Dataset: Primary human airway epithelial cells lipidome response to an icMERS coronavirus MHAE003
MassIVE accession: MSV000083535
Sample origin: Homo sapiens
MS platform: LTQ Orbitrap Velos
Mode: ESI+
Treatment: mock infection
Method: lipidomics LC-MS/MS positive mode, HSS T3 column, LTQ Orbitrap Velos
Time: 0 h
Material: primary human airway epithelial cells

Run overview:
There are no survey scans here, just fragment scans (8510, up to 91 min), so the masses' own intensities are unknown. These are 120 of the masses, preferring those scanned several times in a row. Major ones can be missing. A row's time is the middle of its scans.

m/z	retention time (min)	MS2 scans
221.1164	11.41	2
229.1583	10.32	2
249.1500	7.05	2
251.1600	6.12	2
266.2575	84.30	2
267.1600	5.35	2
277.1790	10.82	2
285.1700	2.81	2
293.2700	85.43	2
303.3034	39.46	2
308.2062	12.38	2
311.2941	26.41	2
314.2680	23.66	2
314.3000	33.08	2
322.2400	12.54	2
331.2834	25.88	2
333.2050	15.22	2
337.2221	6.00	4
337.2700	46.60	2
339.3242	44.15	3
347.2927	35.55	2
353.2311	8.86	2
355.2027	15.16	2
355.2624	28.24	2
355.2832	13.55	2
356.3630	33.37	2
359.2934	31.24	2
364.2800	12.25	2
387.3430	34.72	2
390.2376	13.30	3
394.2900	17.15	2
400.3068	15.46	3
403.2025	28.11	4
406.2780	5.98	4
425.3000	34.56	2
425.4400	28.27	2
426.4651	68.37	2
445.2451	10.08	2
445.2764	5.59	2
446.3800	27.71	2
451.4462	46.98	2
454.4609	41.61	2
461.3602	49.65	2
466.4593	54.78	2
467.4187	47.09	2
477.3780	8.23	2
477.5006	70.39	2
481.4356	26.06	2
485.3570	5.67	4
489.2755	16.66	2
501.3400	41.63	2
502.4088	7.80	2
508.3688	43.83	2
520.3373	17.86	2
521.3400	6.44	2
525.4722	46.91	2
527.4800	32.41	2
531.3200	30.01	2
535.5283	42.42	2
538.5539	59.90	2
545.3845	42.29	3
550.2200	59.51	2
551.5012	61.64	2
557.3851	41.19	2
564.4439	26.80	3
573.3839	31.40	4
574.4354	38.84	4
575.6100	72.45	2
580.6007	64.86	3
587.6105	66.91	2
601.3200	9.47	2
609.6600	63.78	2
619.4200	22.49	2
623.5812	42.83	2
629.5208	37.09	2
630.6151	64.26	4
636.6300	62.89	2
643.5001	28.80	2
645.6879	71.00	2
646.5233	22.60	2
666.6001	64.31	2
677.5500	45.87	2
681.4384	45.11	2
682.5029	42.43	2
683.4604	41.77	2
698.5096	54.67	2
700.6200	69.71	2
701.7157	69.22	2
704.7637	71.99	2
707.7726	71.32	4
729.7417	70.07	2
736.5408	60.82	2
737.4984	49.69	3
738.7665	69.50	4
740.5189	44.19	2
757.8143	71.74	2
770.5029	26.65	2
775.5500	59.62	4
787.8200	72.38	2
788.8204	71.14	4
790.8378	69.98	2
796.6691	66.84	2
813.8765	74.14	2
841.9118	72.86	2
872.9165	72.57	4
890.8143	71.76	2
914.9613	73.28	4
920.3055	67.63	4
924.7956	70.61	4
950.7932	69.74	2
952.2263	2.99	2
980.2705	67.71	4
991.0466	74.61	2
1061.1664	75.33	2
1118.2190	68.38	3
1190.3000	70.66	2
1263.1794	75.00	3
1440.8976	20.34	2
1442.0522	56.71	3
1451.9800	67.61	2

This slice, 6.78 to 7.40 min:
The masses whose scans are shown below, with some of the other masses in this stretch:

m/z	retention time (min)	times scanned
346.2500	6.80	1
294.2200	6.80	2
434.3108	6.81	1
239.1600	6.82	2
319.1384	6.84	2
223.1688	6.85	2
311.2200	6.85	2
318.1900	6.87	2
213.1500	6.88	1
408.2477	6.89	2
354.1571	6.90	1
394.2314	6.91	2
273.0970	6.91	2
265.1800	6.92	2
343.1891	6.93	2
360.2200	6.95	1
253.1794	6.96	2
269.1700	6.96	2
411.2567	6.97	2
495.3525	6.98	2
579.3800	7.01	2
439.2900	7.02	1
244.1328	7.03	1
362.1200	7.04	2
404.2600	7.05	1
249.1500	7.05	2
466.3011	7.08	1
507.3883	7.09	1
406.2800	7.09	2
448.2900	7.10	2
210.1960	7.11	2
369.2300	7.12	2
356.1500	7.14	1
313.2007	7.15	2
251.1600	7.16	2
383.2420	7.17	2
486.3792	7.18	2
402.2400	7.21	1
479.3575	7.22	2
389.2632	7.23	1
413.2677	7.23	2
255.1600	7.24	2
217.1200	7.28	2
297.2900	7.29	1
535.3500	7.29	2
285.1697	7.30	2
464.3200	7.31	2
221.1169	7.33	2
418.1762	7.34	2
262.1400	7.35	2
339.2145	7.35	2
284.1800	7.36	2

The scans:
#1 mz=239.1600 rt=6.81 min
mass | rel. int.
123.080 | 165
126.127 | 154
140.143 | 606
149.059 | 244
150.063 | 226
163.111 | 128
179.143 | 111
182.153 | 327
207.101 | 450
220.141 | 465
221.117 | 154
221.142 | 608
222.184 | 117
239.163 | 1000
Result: Unassigned.

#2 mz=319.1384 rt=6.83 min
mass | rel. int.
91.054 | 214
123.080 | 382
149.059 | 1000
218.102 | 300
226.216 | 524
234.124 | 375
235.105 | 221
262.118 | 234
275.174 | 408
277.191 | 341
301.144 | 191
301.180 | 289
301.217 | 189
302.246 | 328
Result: Best ion formula, uncertain: C14H23O8+. A better scan would help confirm this.

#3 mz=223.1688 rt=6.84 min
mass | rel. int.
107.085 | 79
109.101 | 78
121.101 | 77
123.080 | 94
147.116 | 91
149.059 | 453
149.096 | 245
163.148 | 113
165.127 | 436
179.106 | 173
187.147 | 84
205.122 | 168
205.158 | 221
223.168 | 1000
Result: C14H23O2+; most likely C14H22O2 as [M+H]+. No structure assigned. Estimated probability 0.96.
Peak formulas, by exact mass: 223.168 C14H23O2+ precursor; 205.158 C14H21O+ (loss of H2O); 187.147 C14H19+ (loss of 2 H2O); 179.106 C11H15O2+ (loss of C3H8); 165.127 C11H17O+ (loss of C3H6O); 163.148 C12H19+ (loss of C2H4O2); 149.096 C10H13O+ (loss of C4H10O); 147.116 C11H15+ (loss of C3H8O2); 123.080 C8H11O+; 121.101 C9H13+; 109.101 C8H13+; 107.085 C8H11+

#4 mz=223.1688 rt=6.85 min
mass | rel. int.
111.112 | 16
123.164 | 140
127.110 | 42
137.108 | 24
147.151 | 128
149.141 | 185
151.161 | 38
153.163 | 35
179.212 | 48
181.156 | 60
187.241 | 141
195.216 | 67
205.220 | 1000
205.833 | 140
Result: The ion is C14H23O2+. A better scan would help confirm this. Much of the strong signal is not assigned to this ion.

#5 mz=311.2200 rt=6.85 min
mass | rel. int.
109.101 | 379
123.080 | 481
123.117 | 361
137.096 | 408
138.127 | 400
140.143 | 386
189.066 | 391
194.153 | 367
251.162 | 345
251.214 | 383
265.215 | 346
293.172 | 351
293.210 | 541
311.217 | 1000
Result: The ion is C18H31O4+. Estimated probability 0.98.
Peak formulas, by exact mass: 293.210 C18H29O3+ (loss of H2O); 265.215 C17H29O2+ (loss of CH2O2); 137.096 C9H13O+; 123.117 C9H15+; 123.080 C8H11O+; 109.101 C8H13+

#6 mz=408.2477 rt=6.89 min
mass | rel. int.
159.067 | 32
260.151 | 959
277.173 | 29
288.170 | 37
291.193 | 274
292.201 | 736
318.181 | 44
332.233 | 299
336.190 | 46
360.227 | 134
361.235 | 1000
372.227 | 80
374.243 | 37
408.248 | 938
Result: Candidate ion formulas, none certain: C21H34N3O5+, score 0.48.

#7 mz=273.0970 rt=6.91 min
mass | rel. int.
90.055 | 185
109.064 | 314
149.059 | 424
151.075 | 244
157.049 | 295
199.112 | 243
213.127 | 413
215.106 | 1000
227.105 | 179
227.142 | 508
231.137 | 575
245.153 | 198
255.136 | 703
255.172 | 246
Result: By mass alone: 90.055 C3H8NO2+.

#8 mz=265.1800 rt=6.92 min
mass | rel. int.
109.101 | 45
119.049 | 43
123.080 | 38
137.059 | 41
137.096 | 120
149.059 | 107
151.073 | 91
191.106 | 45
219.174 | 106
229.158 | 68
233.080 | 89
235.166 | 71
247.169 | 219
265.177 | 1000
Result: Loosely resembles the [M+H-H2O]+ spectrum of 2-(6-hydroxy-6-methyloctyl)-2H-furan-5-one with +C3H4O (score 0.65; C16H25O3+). Candidate ion formulas, none certain: C16H25O3+, score 0.81. If C16H25O3+: peaks explained: 247.169 C16H23O2+, 229.158 C16H21O+, 219.174 C15H23O+, 191.106 C12H15O2+, 149.059 C9H9O2+, 137.096 C9H13O+, 137.059 C8H9O2+, 123.080 C8H11O+, 119.049 C8H7O+, 109.101 C8H13+. Neutral losses: H2O to 247.169, 2 H2O to 229.158.

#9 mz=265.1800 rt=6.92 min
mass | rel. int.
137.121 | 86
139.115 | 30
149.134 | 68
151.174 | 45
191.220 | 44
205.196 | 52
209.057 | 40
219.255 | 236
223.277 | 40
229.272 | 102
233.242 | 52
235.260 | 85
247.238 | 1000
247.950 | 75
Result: The ion is C16H25O3+. A better scan would help confirm this. Much of the strong signal is not assigned to this ion.

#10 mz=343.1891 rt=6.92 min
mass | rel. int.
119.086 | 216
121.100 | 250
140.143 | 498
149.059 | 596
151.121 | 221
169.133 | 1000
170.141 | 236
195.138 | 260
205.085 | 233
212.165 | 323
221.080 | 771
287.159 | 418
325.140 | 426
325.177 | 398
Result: Best ion formula, uncertain: C21H27O4+.

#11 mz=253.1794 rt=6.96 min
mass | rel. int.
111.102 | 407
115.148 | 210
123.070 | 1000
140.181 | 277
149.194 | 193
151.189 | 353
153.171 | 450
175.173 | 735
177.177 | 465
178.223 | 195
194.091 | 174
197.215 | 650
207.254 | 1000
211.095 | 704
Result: Best ion formula, uncertain: C15H25O3+. A better scan would help confirm this. Much of the strong signal is not assigned to this ion.

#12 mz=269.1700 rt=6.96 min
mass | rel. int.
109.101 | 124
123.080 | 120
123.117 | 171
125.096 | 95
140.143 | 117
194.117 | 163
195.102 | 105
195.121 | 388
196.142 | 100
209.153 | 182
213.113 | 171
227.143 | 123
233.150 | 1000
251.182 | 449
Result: Neutral losses: 2 H2O to 233.150. By mass alone: 140.143 C9H18N+, 123.117 C9H15+, 109.101 C8H13+.

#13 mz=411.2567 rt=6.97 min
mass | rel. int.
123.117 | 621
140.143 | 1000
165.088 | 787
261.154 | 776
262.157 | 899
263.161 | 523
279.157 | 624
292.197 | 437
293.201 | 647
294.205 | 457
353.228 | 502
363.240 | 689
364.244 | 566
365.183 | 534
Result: By mass alone: 140.143 C9H18N+, 123.117 C9H15+.

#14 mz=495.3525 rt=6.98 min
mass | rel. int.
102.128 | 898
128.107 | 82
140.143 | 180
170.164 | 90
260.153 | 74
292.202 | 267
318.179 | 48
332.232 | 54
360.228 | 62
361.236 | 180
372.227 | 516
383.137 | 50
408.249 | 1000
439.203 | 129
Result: By mass alone: 140.143 C9H18N+, 102.128 C6H16N+.

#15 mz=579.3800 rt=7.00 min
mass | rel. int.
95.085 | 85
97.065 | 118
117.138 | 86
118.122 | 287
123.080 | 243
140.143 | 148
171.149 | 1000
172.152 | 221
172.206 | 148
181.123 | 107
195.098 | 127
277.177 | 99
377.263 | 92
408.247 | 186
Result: By mass alone: 172.206 C11H26N+, 140.143 C9H18N+, 118.122 C6H16NO+, 117.138 C6H17N2+, 95.085 C7H11+.

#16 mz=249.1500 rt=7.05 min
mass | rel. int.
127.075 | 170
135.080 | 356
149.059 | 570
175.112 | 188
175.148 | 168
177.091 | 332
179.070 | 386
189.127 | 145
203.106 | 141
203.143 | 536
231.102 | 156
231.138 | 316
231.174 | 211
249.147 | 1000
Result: C15H21O3+; most likely C15H20O3 as [M+H]+. No structure assigned. Estimated probability 0.71.
Peak formulas, by exact mass: 249.147 C15H21O3+ precursor; 231.138 C15H19O2+ (loss of H2O); 203.143 C14H19O+ (loss of CH2O2); 203.106 C13H15O2+ (loss of C2H6O); 189.127 C13H17O+ (loss of C2H4O2); 179.070 C10H11O3+ (loss of C5H10); 177.091 C11H13O2+ (loss of C4H8O); 175.148 C13H19+ (loss of C2H2O3); 175.112 C12H15O+ (loss of C3H6O2); 149.059 C9H9O2+; 135.080 C9H11O+; 127.075 C7H11O2+

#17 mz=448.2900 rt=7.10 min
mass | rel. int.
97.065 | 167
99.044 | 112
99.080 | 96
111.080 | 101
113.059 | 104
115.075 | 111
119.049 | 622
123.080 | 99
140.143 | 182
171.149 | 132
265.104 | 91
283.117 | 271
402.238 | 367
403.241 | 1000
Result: By mass alone: 140.143 C9H18N+.

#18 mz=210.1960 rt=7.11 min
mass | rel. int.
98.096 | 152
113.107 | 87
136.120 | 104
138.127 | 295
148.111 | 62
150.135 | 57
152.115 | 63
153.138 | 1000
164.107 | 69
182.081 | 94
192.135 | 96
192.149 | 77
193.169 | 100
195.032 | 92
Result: Best ion formula, uncertain: C12H24N3+. Estimated probability 0.68.
Ranked candidates for C12H23N3 [M+H]+: CC12CN3CC(C)(CN(C1)C3(C)C)C2N 0.05; CC(C)C12CN3CN(CC(C)(C3)C1N)C2 0.04; CCCC12CN3CN(CC(C)(C3)C1N)C2 0.03; none of these 0.88
Peak formulas, by exact mass: 193.169 C12H21N2+ (loss of NH3); 153.138 C9H17N2+ (loss of C3H7N); 138.127 C9H16N+ (loss of C3H8N2); 113.107 C6H13N2+ (loss of C6H11N); 98.096 C6H12N+

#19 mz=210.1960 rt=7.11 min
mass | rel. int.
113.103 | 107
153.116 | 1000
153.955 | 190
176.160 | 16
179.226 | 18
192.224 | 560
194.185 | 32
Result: The ion is C12H24N3+. A better scan would help confirm this. Much of the strong signal is not assigned to this ion.

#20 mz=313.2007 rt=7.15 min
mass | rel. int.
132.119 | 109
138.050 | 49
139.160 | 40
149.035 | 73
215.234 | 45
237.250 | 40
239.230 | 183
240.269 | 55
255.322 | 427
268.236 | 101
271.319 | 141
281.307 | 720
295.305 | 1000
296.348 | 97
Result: Best ion formula, uncertain: C17H29O5+. A better scan would help confirm this. Much of the strong signal is not assigned to this ion.

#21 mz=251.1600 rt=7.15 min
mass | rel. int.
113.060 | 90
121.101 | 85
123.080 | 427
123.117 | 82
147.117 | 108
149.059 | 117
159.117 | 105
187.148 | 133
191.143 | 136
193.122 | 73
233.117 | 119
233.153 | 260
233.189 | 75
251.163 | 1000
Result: By mass alone: 123.117 C9H15+.

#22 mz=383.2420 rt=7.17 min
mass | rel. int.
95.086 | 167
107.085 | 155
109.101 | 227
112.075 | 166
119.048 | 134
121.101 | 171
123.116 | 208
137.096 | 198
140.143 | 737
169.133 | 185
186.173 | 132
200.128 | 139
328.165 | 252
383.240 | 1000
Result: By mass alone: 140.143 C9H18N+, 123.116 C9H15+, 121.101 C9H13+, 109.101 C8H13+, 107.085 C8H11+, 95.086 C7H11+.

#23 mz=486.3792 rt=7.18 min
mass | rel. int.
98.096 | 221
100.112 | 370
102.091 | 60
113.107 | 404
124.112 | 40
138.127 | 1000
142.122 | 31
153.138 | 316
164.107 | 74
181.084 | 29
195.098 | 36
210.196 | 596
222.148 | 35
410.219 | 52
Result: By mass alone: 153.138 C9H17N2+, 138.127 C9H16N+, 113.107 C6H13N2+, 100.112 C6H14N+, 98.096 C6H12N+.

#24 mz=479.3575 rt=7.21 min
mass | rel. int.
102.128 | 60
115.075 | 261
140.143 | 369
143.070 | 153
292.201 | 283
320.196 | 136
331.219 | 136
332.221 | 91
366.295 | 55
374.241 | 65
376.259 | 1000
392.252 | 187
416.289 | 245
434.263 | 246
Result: By mass alone: 140.143 C9H18N+, 102.128 C6H16N+.

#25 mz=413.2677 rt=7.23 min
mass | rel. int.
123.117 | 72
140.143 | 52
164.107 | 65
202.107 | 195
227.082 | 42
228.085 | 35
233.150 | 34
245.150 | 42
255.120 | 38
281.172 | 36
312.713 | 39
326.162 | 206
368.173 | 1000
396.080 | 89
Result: By mass alone: 140.143 C9H18N+, 123.117 C9H15+.

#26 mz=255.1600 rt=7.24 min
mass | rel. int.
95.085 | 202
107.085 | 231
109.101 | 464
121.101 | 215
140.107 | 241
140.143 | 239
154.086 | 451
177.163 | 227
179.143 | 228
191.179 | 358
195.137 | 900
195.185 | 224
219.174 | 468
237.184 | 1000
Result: Best ion formula, uncertain: C14H23O4+. The call may need more than this one scan.

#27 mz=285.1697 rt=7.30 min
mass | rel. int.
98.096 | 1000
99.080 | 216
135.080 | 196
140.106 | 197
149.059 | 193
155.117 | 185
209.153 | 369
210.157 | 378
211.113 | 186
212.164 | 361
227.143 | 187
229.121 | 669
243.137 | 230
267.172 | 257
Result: By mass alone: 98.096 C6H12N+.

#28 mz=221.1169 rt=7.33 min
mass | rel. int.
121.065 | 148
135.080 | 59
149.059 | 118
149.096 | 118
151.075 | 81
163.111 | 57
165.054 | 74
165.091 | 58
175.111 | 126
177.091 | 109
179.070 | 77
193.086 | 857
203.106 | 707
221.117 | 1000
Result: The ion is C13H17O3+. Estimated probability 1.00.
Peak formulas, by exact mass: 221.117 C13H17O3+ precursor; 203.106 C13H15O2+ (loss of H2O); 193.086 C11H13O3+ (loss of C2H4); 179.070 C10H11O3+ (loss of C3H6); 177.091 C11H13O2+ (loss of C2H4O); 175.111 C12H15O+ (loss of CH2O2); 165.091 C10H13O2+ (loss of C3H4O); 165.054 C9H9O3+ (loss of C4H8); 163.111 C11H15O+ (loss of C2H2O2); 151.075 C9H11O2+ (loss of C4H6O); 149.096 C10H13O+ (loss of C3H4O2); 149.059 C9H9O2+ (loss of C4H8O); 135.080 C9H11O+ (loss of C4H6O2); 121.065 C8H9O+

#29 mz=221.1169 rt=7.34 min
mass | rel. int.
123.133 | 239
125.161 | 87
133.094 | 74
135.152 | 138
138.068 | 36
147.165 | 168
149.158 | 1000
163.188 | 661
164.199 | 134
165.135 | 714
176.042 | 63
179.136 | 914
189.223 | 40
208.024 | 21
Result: The ion is C13H17O3+. A better scan would help confirm this. Much of the strong signal is not assigned to this ion.

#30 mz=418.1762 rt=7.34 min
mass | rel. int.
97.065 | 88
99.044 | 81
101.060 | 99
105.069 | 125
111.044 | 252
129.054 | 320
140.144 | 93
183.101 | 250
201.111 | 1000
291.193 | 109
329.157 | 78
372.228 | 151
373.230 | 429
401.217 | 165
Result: By mass alone: 140.144 C9H18N+, 105.069 C8H9+.

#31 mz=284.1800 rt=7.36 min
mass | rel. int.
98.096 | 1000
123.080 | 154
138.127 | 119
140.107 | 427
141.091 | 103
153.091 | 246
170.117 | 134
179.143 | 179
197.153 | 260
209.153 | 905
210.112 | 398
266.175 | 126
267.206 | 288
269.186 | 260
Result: By mass alone: 138.127 C9H16N+, 98.096 C6H12N+.

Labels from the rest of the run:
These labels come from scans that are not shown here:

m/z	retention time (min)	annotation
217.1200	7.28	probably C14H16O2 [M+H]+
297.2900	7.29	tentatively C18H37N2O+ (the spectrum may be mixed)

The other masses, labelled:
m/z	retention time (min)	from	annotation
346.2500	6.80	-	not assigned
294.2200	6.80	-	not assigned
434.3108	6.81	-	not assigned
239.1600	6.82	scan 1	not assigned
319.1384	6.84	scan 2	tentatively C14H23O8+
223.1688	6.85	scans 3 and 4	probably C14H22O2 [M+H]+
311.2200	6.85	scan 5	C18H31O4+
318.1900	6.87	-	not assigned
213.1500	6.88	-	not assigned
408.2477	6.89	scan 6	not assigned
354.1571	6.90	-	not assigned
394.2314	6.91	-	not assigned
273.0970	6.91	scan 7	not assigned
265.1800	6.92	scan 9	probably C16H25O3+ (the spectrum may be mixed)
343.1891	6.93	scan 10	tentatively C21H27O4+
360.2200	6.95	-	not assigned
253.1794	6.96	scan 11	tentatively C15H25O3+ (the spectrum may be mixed)
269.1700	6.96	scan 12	not assigned
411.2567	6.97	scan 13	not assigned
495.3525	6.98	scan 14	not assigned
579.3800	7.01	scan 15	not assigned
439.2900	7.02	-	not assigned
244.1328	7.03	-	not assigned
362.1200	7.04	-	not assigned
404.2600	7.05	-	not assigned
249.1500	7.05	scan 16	probably C15H20O3 [M+H]+
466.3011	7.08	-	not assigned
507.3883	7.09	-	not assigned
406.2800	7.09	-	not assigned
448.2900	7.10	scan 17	not assigned
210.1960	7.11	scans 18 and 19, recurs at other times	tentatively C12H24N3+ (perhaps background, or a peak's tail)
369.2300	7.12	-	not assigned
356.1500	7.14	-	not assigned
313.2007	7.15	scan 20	tentatively C17H29O5+ (the spectrum may be mixed)
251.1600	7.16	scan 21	not assigned
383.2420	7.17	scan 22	not assigned
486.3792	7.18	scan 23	not assigned
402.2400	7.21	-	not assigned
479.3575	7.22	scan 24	not assigned
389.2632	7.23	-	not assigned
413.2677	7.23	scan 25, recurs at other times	not assigned (perhaps background, or a peak's tail)
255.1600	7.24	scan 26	tentatively C14H23O4+
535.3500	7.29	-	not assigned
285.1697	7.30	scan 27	not assigned
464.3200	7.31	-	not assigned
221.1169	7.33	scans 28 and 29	C13H17O3+
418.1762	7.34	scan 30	not assigned
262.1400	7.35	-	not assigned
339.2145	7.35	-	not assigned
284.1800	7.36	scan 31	not assigned